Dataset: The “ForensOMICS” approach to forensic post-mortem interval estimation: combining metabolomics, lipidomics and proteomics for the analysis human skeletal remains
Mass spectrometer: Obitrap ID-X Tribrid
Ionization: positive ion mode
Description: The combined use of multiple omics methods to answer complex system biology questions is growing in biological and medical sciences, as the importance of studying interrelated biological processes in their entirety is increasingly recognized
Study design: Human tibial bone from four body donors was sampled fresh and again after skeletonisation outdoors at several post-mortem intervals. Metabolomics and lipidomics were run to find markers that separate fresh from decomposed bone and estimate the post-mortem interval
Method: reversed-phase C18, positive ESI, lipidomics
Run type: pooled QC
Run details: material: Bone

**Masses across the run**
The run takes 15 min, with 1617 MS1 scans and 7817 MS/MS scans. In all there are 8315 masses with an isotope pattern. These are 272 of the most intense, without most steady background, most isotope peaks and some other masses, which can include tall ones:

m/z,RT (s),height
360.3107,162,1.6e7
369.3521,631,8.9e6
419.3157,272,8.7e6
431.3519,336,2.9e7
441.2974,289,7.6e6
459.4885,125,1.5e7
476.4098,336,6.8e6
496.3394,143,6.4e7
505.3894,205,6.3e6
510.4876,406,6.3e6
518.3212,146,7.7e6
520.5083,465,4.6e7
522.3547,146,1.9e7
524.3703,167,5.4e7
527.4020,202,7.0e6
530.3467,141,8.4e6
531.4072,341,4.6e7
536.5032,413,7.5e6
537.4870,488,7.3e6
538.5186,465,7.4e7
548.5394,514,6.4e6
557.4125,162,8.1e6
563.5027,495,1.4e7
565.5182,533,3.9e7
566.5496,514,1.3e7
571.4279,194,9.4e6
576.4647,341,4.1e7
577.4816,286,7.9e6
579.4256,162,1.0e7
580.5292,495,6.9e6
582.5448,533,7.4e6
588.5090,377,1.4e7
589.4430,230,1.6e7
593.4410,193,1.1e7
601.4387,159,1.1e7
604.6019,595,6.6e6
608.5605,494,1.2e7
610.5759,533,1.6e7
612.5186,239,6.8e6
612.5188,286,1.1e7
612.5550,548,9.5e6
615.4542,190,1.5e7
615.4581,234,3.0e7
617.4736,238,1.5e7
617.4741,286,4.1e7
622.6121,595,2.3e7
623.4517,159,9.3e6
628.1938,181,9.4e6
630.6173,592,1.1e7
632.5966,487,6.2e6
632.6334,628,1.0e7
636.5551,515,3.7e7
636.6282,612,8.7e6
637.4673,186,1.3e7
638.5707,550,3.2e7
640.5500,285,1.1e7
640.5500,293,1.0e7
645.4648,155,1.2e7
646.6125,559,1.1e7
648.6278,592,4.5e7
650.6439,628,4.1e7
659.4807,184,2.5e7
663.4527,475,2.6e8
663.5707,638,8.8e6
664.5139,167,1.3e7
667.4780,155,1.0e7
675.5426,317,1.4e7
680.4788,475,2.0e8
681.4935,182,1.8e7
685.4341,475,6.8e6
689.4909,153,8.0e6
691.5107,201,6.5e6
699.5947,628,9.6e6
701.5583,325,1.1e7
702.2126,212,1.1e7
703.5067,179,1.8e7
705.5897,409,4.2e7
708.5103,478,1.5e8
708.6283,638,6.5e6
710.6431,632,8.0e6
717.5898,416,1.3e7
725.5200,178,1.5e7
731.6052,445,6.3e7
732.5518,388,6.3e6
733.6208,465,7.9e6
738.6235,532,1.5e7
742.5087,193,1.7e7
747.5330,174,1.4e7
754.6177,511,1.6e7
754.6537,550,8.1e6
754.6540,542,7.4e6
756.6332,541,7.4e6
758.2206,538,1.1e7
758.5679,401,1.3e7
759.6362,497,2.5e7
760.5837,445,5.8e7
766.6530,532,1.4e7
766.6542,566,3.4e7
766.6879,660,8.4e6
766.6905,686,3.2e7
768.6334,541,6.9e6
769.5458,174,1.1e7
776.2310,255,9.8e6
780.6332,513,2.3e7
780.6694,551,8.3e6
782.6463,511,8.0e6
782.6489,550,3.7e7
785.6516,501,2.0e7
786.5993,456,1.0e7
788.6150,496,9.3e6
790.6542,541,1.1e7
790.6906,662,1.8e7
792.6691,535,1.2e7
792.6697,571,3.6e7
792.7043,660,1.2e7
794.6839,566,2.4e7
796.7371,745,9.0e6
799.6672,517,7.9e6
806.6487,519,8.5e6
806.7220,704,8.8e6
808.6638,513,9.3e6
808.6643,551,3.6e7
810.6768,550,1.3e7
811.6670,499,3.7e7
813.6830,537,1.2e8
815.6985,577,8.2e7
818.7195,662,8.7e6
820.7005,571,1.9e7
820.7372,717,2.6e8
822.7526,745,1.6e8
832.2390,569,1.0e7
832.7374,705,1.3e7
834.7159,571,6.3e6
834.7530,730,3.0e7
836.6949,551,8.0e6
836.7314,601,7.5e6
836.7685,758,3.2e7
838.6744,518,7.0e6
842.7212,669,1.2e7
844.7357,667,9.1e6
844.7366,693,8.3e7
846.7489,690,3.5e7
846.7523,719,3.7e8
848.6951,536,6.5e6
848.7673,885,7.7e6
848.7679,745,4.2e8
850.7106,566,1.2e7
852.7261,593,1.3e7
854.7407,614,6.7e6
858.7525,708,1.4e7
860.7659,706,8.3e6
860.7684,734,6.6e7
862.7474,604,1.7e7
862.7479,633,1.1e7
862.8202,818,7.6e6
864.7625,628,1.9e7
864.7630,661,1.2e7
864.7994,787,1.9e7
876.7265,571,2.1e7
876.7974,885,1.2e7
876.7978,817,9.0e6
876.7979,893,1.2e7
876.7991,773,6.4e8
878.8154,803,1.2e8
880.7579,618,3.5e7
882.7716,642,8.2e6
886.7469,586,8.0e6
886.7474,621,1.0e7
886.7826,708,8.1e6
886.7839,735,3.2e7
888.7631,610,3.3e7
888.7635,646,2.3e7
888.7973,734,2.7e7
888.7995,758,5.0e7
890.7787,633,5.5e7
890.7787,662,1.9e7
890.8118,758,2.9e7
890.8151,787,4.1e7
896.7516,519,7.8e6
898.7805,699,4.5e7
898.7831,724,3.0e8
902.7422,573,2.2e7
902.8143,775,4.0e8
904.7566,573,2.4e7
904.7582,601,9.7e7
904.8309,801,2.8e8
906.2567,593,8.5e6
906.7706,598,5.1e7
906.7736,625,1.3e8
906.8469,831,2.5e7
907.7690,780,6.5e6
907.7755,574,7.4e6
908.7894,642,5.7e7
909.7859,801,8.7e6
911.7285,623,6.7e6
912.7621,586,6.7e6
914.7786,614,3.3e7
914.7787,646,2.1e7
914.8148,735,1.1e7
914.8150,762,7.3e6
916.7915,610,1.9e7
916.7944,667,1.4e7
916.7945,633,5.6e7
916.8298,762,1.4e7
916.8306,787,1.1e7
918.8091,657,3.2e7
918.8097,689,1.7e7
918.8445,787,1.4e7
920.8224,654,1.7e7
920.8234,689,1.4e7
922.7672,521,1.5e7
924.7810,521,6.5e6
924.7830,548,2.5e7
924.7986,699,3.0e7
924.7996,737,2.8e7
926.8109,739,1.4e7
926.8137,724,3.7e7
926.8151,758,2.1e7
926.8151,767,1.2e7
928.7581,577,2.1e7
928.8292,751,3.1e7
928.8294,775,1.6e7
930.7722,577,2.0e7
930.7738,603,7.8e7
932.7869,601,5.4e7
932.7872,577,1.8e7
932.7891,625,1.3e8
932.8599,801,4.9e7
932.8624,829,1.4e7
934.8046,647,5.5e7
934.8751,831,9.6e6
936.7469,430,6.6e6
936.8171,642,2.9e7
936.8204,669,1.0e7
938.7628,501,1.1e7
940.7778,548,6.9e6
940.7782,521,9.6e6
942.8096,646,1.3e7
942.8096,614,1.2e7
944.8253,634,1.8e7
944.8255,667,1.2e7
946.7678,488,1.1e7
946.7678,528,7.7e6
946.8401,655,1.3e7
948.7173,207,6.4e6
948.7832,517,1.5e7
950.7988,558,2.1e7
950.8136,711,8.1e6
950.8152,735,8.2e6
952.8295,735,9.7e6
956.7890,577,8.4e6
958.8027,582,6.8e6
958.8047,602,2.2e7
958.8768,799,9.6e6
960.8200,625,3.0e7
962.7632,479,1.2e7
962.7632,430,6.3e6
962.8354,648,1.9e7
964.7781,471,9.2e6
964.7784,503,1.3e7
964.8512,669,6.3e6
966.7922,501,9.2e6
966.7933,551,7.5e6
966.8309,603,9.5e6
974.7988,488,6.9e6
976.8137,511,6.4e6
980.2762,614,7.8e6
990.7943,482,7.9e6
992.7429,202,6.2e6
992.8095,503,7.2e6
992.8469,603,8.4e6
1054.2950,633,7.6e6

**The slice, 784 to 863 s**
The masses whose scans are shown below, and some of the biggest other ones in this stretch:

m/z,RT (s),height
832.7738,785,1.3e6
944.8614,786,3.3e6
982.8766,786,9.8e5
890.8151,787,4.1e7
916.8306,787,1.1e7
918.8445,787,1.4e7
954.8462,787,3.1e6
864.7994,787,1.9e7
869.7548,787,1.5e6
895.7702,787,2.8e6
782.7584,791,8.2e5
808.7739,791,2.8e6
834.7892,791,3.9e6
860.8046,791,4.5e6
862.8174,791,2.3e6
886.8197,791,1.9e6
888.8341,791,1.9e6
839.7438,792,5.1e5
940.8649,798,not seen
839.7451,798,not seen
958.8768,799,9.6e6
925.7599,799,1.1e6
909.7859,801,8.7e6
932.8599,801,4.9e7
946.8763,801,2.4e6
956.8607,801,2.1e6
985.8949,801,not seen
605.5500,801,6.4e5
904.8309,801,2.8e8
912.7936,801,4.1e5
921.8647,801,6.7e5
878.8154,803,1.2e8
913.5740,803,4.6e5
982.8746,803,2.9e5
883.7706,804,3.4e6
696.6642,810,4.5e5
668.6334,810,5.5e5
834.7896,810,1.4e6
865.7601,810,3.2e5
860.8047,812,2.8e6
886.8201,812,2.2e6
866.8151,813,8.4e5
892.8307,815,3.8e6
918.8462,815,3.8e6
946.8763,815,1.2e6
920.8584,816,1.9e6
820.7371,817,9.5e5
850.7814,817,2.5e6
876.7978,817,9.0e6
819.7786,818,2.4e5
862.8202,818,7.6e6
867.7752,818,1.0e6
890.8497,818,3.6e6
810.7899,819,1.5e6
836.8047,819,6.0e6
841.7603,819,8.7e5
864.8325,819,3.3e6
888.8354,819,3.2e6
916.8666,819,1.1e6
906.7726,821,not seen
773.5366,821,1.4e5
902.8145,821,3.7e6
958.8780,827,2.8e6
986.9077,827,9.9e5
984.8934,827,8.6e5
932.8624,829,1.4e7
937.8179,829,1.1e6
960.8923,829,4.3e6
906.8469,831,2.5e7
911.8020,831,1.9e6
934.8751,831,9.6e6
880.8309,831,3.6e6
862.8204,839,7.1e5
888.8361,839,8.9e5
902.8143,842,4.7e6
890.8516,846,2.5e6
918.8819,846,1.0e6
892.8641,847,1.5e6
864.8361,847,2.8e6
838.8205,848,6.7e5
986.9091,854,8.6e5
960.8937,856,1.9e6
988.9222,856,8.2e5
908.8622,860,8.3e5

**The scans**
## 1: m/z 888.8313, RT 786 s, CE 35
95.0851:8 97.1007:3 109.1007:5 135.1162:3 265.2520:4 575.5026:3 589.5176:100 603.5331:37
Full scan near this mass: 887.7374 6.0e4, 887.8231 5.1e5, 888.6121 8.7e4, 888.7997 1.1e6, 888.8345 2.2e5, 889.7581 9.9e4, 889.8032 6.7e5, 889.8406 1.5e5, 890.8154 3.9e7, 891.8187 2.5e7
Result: Best ion formula, uncertain: C57H110NO5+. The spectrum may be mixed.
Peak assignments: 603.5331 C39H71O4+ | 589.5176 C38H69O4+ | 265.2520 C18H33O+ | 109.1007 C8H13+ | 95.0851 C7H11+

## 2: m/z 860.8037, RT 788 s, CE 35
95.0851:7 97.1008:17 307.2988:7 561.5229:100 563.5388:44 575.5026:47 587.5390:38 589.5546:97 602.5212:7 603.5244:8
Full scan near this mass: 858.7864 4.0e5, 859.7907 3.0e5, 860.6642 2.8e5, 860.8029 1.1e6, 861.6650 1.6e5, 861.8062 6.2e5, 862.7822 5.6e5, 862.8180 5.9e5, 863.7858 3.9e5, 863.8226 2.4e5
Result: Best ion formula, uncertain: C55H106NO5+.
Peak assignments: 589.5546 C39H73O3+ | 587.5390 C39H71O3+ | 575.5026 C37H67O4+ | 563.5388 C37H71O3+ | 561.5229 C37H69O3+ | 307.2988 C21H39O+ | 97.1008 C7H13+ | 95.0851 C7H11+

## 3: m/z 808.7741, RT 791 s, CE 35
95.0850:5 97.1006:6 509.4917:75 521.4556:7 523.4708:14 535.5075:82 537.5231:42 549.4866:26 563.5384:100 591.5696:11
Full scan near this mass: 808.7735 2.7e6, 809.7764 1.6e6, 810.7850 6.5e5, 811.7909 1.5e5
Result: Ion C51H102NO5+, likely [M+NH4]+ of C51H98O5; structure open. Estimated probability 0.97. Likely class: Glycerolipids.
Peak assignments: 591.5696 C39H75O3+ | 563.5384 C37H71O3+ | 537.5231 C35H69O3+ | 535.5075 C35H67O3+ | 523.4708 C33H63O4+ | 509.4917 C33H65O3+ | 97.1006 C7H13+ | 95.0850 C7H11+

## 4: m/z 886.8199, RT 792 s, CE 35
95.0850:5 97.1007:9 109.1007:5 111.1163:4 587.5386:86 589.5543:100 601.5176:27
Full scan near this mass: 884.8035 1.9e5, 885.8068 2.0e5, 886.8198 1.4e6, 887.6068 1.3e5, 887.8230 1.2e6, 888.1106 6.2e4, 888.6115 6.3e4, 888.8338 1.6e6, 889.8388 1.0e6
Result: Best ion formula, uncertain: C57H108NO5+.
Peak assignments: 601.5176 C39H69O4+ | 589.5543 C39H73O3+ | 587.5386 C39H71O3+ | 109.1007 C8H13+ | 97.1007 C7H13+ | 95.0850 C7H11+

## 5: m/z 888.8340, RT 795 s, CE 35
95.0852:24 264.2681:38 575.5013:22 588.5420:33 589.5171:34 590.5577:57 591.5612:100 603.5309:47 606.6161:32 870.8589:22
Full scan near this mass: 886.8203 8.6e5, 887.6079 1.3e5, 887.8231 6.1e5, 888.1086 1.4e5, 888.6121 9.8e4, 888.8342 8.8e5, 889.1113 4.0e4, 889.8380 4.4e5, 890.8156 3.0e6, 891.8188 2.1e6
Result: Best ion formula, uncertain: C57H110NO5+. This scan alone may not settle the call.

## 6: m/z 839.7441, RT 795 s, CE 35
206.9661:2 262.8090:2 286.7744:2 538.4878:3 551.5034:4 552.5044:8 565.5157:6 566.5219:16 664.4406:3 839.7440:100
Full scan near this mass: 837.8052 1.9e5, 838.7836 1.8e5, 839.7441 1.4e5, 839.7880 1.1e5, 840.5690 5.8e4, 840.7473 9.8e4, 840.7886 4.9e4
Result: Composition C53H100NaO5+; not identified further. Another ion of the same compound would help confirm this.

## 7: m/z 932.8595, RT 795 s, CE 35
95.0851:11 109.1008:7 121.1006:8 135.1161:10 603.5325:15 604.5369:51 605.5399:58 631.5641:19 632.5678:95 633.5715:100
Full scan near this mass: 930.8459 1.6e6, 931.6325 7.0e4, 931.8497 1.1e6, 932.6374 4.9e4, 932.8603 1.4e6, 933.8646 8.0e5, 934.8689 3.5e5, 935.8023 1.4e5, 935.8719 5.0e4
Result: Composition C59H114NO6+; not identified further.

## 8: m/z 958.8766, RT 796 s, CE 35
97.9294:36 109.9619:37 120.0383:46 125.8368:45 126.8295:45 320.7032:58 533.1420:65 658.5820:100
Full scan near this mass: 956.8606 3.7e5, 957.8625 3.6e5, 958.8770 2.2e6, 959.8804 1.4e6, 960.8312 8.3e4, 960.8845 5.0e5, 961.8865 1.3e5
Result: Best ion formula, uncertain: C61H116NO6+. Much of the strong signal is not assigned to this ion.

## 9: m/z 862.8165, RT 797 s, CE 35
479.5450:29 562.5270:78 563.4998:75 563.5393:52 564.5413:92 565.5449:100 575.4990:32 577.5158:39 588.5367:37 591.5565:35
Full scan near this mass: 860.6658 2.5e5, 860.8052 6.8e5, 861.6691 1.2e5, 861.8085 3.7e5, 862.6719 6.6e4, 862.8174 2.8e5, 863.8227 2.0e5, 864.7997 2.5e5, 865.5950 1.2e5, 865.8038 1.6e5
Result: Best ion formula, uncertain: C55H108NO5+. This scan alone may not settle the call.

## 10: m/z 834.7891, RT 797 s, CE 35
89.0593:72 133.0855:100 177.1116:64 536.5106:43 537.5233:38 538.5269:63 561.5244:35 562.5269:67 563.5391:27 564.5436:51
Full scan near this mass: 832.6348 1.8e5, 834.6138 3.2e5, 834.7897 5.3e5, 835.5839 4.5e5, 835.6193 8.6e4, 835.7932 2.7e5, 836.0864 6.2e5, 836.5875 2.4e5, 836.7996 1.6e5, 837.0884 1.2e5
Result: Best ion formula, uncertain: C53H104NO5+.
Peak assignments: 563.5391 C37H71O3+ | 561.5244 C37H69O3+ | 537.5233 C35H69O3+

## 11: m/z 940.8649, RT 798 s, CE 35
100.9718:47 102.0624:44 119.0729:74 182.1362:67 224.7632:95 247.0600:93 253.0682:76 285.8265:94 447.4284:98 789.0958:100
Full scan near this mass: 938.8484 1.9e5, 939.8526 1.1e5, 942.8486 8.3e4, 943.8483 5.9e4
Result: Best ion formula, uncertain: C61H114NO5+. Another ion of the same compound would help confirm this. Much of the strong signal is not assigned to this ion.

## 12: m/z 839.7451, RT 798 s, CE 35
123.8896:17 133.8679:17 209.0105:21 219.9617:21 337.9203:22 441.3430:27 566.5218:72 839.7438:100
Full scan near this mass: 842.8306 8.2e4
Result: Best ion formula, uncertain: C53H100NaO5+. Another ion of the same compound would help confirm this.

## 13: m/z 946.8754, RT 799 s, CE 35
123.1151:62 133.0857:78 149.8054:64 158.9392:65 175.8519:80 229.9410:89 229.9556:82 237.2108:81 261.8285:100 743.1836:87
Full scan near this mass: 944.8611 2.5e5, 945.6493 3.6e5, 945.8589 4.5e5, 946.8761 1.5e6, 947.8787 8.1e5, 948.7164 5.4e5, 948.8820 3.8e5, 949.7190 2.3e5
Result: Best ion formula, uncertain: C60H116NO6+. This scan alone may not settle the call. Much of the strong signal is not assigned to this ion.

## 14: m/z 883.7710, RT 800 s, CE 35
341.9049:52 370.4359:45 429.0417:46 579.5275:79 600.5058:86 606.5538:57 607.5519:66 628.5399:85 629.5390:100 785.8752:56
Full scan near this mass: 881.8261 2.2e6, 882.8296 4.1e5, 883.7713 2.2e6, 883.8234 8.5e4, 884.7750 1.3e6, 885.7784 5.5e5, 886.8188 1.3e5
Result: Composition C55H104NaO6+; not identified further. Another ion of the same compound would help confirm this. Much of the strong signal is not assigned to this ion.

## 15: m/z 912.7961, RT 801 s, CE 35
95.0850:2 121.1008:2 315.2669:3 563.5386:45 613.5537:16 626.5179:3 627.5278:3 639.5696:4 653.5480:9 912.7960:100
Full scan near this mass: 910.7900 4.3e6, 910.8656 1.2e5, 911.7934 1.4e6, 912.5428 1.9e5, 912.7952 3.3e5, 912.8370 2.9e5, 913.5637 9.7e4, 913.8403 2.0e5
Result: Composition C56H107NNaO6+; not identified further. Another ion of the same compound would help confirm this. Estimated probability 0.96.
Peak assignments: 912.7960 C56H107NNaO6+ (precursor) | 653.5480 C41H74NaO4+ | 627.5278 C39H72NaO4+ | 613.5537 C41H73O3+ | 563.5386 C37H71O3+ | 315.2669 C22H35O+ | 121.1008 C9H13+ | 95.0850 C7H11+

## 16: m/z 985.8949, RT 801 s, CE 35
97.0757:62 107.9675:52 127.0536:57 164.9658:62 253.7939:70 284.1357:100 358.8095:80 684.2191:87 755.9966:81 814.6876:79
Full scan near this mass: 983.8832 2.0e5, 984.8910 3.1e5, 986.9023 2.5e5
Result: Best ion formula, uncertain: C63H118NO6+. The selected precursor is its M+1 isotope peak.

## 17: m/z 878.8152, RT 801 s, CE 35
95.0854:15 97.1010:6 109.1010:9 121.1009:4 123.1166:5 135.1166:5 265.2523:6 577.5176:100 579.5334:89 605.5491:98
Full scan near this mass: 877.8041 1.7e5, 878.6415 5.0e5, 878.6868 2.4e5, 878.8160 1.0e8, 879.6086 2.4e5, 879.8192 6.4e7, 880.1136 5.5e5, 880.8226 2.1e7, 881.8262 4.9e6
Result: Lipid: TG 52:1 (C55H104O6, [M+NH4]+).
Peak assignments: 605.5491 C39H73O4+ | 579.5334 C37H71O4+ | 577.5176 C37H69O4+ | 265.2523 C18H33O+ | 135.1166 C10H15+ | 123.1166 C9H15+ | 121.1009 C9H13+ | 109.1010 C8H13+ | 97.1010 C7H13+ | 95.0854 C7H11+

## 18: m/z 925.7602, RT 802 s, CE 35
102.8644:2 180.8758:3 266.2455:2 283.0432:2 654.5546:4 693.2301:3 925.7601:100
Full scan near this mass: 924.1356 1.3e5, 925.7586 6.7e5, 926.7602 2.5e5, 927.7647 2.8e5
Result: Composition C57H106KO6+; not identified further. Another ion of the same compound would help confirm this.

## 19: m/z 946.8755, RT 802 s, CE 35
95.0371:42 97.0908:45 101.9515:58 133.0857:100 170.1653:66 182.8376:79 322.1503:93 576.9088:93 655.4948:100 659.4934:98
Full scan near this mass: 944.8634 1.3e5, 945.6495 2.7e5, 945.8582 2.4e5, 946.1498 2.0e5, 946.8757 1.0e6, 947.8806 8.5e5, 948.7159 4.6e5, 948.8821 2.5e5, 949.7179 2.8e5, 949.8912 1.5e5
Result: Best ion formula, uncertain: C60H116NO6+. This scan alone may not settle the call. Much of the strong signal is not assigned to this ion.

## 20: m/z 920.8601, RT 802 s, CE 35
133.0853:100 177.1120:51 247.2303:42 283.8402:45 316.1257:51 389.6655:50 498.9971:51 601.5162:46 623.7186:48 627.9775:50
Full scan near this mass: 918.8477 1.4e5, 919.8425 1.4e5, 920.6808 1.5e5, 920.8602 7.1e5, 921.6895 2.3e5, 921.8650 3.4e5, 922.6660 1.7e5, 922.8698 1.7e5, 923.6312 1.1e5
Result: Best ion formula, uncertain: C58H114NO6+.

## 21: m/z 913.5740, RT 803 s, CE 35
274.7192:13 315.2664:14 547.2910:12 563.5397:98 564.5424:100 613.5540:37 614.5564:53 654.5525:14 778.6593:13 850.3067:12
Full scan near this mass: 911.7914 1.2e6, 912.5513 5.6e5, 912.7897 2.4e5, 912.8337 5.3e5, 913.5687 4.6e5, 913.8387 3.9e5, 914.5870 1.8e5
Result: Unknown.

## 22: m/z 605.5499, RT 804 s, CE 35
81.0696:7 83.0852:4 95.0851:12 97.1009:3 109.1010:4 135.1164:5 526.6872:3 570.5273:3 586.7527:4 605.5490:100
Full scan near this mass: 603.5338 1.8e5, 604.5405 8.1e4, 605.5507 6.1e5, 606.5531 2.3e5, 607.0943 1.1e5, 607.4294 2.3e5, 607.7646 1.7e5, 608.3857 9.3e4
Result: Elutes with scan 17, whose fragments include this mass, so it may be a piece broken off in the ion source. Without that clue: Best ion formula, uncertain: C39H73O4+. Estimated probability 0.80. Likely class: Glycerolipids.
Peak assignments: 605.5490 C39H73O4+ (precursor) | 135.1164 C10H15+ | 109.1010 C8H13+ | 97.1009 C7H13+ | 95.0851 C7H11+ | 83.0852 C6H11+ | 81.0696 C6H9+

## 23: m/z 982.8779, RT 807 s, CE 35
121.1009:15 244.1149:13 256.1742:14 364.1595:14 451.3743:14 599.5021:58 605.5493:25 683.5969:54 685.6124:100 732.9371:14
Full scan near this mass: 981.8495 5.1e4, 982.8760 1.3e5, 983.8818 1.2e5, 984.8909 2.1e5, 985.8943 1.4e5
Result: Ion C63H116NO6+, likely [M+NH4]+ of C63H112O6; structure open. Estimated probability 1.00. Likely class: Glycerolipids.
Peak assignments: 685.6124 C45H81O4+ | 683.5969 C45H79O4+ | 605.5493 C39H73O4+ | 599.5021 C39H67O4+ | 121.1009 C9H13+

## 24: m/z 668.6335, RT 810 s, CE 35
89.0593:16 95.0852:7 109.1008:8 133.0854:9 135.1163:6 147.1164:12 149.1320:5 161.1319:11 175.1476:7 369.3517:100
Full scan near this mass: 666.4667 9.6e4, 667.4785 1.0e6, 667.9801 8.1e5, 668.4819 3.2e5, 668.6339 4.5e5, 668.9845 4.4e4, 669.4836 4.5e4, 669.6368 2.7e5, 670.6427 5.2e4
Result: CE 18:1, C45H78O2, [M+NH4]+; cholesteryl ester by its class-specific fragments.
Peak assignments: 369.3517 C27H45+ | 175.1476 C13H19+ | 161.1319 C12H17+ | 149.1320 C11H17+ | 147.1164 C11H15+ | 135.1163 C10H15+ | 109.1008 C8H13+ | 95.0852 C7H11+

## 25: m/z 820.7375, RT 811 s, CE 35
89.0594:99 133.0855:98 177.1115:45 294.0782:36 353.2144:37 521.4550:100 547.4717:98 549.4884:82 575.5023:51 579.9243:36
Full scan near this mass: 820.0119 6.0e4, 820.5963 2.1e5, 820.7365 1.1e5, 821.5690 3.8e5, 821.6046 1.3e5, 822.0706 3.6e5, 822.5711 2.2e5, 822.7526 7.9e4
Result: Ion C51H98NO6+, likely [M+NH4]+ of C51H94O6; structure open. Estimated probability 0.94. Likely class: Glycerolipids.
Peak assignments: 575.5023 C37H67O4+ | 547.4717 C35H63O4+ | 521.4550 C33H61O4+

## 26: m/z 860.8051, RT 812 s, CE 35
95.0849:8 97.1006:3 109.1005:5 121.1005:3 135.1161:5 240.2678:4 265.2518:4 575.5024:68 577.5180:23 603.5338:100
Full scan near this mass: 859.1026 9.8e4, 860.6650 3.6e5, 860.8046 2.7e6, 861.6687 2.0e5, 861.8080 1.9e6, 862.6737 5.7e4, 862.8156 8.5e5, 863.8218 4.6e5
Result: Ion C55H106NO5+, likely [M+NH4]+ of C55H102O5; structure open. Estimated probability 0.96. Likely class: Glycerolipids.
Peak assignments: 603.5338 C39H71O4+ | 577.5180 C37H69O4+ | 575.5024 C37H67O4+ | 240.2678 C16H34N+ | 135.1161 C10H15+ | 109.1005 C8H13+ | 95.0849 C7H11+

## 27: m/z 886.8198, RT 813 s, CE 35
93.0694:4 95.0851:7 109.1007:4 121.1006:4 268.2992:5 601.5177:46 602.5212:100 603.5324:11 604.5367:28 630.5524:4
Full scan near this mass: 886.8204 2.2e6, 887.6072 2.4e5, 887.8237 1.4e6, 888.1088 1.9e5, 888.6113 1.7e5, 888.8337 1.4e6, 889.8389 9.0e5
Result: Best ion formula, uncertain: C57H108NO5+.

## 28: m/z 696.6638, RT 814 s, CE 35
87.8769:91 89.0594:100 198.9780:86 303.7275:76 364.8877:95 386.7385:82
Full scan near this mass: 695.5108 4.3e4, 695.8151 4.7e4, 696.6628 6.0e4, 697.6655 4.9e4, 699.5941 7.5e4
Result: Best ion formula, uncertain: C47H86NO2+. Much of the strong signal is not assigned to this ion.

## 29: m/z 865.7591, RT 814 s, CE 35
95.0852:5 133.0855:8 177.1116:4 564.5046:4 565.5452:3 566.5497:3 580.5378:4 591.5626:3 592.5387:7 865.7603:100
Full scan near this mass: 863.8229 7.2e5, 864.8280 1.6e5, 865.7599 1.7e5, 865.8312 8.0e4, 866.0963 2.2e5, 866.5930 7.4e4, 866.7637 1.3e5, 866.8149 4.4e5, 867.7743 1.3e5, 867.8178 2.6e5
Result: Best ion formula, uncertain: C55H102NaO5+.
Peak assignments: 865.7603 C55H102NaO5+ (precursor) | 95.0852 C7H11+

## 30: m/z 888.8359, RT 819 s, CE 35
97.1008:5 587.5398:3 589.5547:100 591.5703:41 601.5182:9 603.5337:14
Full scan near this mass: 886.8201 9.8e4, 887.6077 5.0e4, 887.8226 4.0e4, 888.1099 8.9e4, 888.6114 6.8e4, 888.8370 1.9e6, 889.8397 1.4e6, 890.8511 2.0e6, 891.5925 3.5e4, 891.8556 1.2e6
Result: Best ion formula, uncertain: C57H110NO5+.
Peak assignments: 603.5337 C39H71O4+ | 591.5703 C39H75O3+ | 589.5547 C39H73O3+ | 97.1008 C7H13+

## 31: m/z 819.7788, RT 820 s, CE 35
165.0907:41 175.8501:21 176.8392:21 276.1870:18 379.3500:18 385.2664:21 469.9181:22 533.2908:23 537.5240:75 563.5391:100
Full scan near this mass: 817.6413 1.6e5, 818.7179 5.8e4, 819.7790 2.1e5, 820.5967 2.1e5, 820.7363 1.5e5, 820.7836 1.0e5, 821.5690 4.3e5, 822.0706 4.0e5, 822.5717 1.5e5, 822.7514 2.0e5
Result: Ion C53H103O5+, likely [M+H]+ of C53H102O5; structure open. Estimated probability 1.00. Likely class: Glycerolipids.
Peak assignments: 563.5391 C37H71O3+ | 537.5240 C35H69O3+ | 165.0907 C10H13O2+

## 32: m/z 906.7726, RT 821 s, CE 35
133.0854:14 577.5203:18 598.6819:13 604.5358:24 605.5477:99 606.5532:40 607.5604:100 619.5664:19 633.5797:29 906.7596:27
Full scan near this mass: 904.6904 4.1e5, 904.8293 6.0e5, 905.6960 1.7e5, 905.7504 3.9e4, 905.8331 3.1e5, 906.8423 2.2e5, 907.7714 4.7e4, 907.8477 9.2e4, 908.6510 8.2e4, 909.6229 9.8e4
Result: Best ion formula, uncertain: C55H104NO8+. This scan alone may not settle the call.

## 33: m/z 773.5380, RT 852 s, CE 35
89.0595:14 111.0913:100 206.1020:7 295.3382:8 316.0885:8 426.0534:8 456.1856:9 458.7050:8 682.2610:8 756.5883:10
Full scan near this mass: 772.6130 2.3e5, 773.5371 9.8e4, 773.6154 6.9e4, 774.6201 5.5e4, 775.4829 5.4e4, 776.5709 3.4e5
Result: Small ions: 111.0913 C6H11N2+, 89.0595 C4H9O2+.

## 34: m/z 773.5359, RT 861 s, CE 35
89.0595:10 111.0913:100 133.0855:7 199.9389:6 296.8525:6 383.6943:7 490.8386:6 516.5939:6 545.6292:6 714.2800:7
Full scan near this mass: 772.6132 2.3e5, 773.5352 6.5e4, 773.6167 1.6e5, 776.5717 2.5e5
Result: Small ions: 133.0855 C6H13O3+, 111.0913 C6H11N2+, 89.0595 C4H9O2+. The spectrum may be mixed.

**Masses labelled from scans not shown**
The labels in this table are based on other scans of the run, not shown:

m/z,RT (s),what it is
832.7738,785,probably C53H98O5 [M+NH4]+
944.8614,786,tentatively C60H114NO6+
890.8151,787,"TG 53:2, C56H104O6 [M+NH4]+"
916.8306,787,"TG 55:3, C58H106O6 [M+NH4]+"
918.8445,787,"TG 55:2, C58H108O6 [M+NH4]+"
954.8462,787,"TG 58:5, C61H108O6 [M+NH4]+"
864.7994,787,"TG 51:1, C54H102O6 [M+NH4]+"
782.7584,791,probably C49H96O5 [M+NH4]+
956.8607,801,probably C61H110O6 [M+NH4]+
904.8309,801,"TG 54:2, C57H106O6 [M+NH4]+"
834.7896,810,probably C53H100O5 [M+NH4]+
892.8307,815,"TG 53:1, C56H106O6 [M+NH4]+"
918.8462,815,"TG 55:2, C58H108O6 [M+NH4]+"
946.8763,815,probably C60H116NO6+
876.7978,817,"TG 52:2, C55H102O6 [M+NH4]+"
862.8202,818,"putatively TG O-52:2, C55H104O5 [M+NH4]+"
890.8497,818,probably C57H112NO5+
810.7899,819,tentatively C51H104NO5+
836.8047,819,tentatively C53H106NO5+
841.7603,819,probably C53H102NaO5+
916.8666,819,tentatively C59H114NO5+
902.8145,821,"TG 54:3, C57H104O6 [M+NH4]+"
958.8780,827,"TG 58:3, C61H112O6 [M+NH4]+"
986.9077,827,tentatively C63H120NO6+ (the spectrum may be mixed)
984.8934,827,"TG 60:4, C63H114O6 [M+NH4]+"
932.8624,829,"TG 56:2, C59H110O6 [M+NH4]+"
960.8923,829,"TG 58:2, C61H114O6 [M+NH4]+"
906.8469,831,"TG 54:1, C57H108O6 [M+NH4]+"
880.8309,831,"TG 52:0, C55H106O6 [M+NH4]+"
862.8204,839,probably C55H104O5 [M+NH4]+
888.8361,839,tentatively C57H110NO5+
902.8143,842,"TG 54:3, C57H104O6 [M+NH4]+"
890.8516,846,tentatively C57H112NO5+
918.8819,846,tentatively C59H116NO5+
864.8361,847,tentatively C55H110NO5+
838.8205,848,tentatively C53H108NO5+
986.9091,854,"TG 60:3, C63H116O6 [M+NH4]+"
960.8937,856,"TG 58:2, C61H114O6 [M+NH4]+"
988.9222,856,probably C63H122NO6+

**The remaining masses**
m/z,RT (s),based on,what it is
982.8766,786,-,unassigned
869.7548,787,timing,probably [M+Na]+ of the molecule that gives 864.7994 (TG 51:1)
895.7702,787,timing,probably [M+Na]+ of the molecule that gives 890.8151 (TG 53:2)
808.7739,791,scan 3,probably C51H98O5 [M+NH4]+
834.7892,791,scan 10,tentatively C53H104NO5+
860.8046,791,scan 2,tentatively C55H106NO5+
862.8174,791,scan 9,tentatively C55H108NO5+
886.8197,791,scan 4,tentatively C57H108NO5+
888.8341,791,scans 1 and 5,tentatively C57H110NO5+ (the spectrum may be mixed)
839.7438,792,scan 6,probably C53H100NaO5+
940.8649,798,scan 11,"tentatively C61H114NO5+ (the spectrum may be mixed) (not in the survey scan, so doubtful)"
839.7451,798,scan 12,"tentatively C53H100NaO5+ (not in the survey scan, so doubtful)"
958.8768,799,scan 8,tentatively C61H116NO6+ (the spectrum may be mixed)
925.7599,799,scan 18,probably C57H106KO6+
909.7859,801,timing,probably [M+Na]+ of the molecule that gives 904.8309 (TG 54:2)
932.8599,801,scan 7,probably C59H114NO6+
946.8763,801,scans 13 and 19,tentatively C60H116NO6+ (the spectrum may be mixed)
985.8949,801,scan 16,"perhaps an isotope peak of C63H118NO6+ (not in the survey scan, so doubtful)"
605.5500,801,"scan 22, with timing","C39H73O4+, probably an in-source fragment of the molecule that gives 878.8154 (TG 52:1)"
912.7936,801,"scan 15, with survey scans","probably an isotope peak of 909.7859, and not the ion that its scan alone suggests"
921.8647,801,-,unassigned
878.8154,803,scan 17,"TG 52:1, C55H104O6 [M+NH4]+"
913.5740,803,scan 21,unassigned
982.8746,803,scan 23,probably C63H112O6 [M+NH4]+
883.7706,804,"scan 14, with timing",probably [M+Na]+ of the molecule that gives 878.8154 (TG 52:1)
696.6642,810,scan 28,tentatively C47H86NO2+ (the spectrum may be mixed)
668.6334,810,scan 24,"CE 18:1, C45H78O2 [M+NH4]+"
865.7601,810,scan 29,tentatively C55H102NaO5+
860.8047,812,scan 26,probably C55H102O5 [M+NH4]+
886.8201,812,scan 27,tentatively C57H108NO5+
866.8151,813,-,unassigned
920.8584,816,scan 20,tentatively C58H114NO6+
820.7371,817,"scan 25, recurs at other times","probably C51H94O6 [M+NH4]+ (perhaps background, or a peak's tail)"
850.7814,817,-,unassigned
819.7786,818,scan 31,probably C53H102O5 [M+H]+
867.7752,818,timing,probably [M+Na]+ of the molecule that gives 862.8202 (putatively TG O-52:2)
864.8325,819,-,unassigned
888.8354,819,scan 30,tentatively C57H110NO5+
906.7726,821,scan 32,"tentatively C55H104NO8+ (not in the survey scan, so doubtful)"
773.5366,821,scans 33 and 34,unassigned
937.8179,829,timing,probably [M+Na]+ of the molecule that gives 932.8624 (TG 56:2)
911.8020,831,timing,probably [M+Na]+ of the molecule that gives 906.8469 (TG 54:1)
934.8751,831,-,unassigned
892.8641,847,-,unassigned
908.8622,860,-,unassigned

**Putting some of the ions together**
- At 787 s, 2 masses probably come from one molecule, TG 53:2 (C56H104O6): 890.8151 [M+NH4]+ and 895.7702 [M+Na]+.
- At 787 s, 2 masses probably come from one molecule, TG 51:1 (C54H102O6): 864.7994 [M+NH4]+ and 869.7548 [M+Na]+.
- At 801 s, 2 masses probably come from one molecule, TG 54:2 (C57H106O6): 904.8309 [M+NH4]+ and 909.7859 [M+Na]+.
- At 803 s, 3 masses probably come from one molecule, TG 52:1 (C55H104O6): 878.8154 [M+NH4]+, 883.7706 [M+Na]+ and 605.5500 fragment.
- At 818 s, 2 masses probably come from one molecule, putatively TG O-52:2 (C55H104O5): 862.8202 [M+NH4]+ and 867.7752 [M+Na]+.
- At 829 s, 2 masses probably come from one molecule, TG 56:2 (C59H110O6): 932.8624 [M+NH4]+ and 937.8179 [M+Na]+.
- At 831 s, 2 masses probably come from one molecule, TG 54:1 (C57H108O6): 906.8469 [M+NH4]+ and 911.8020 [M+Na]+.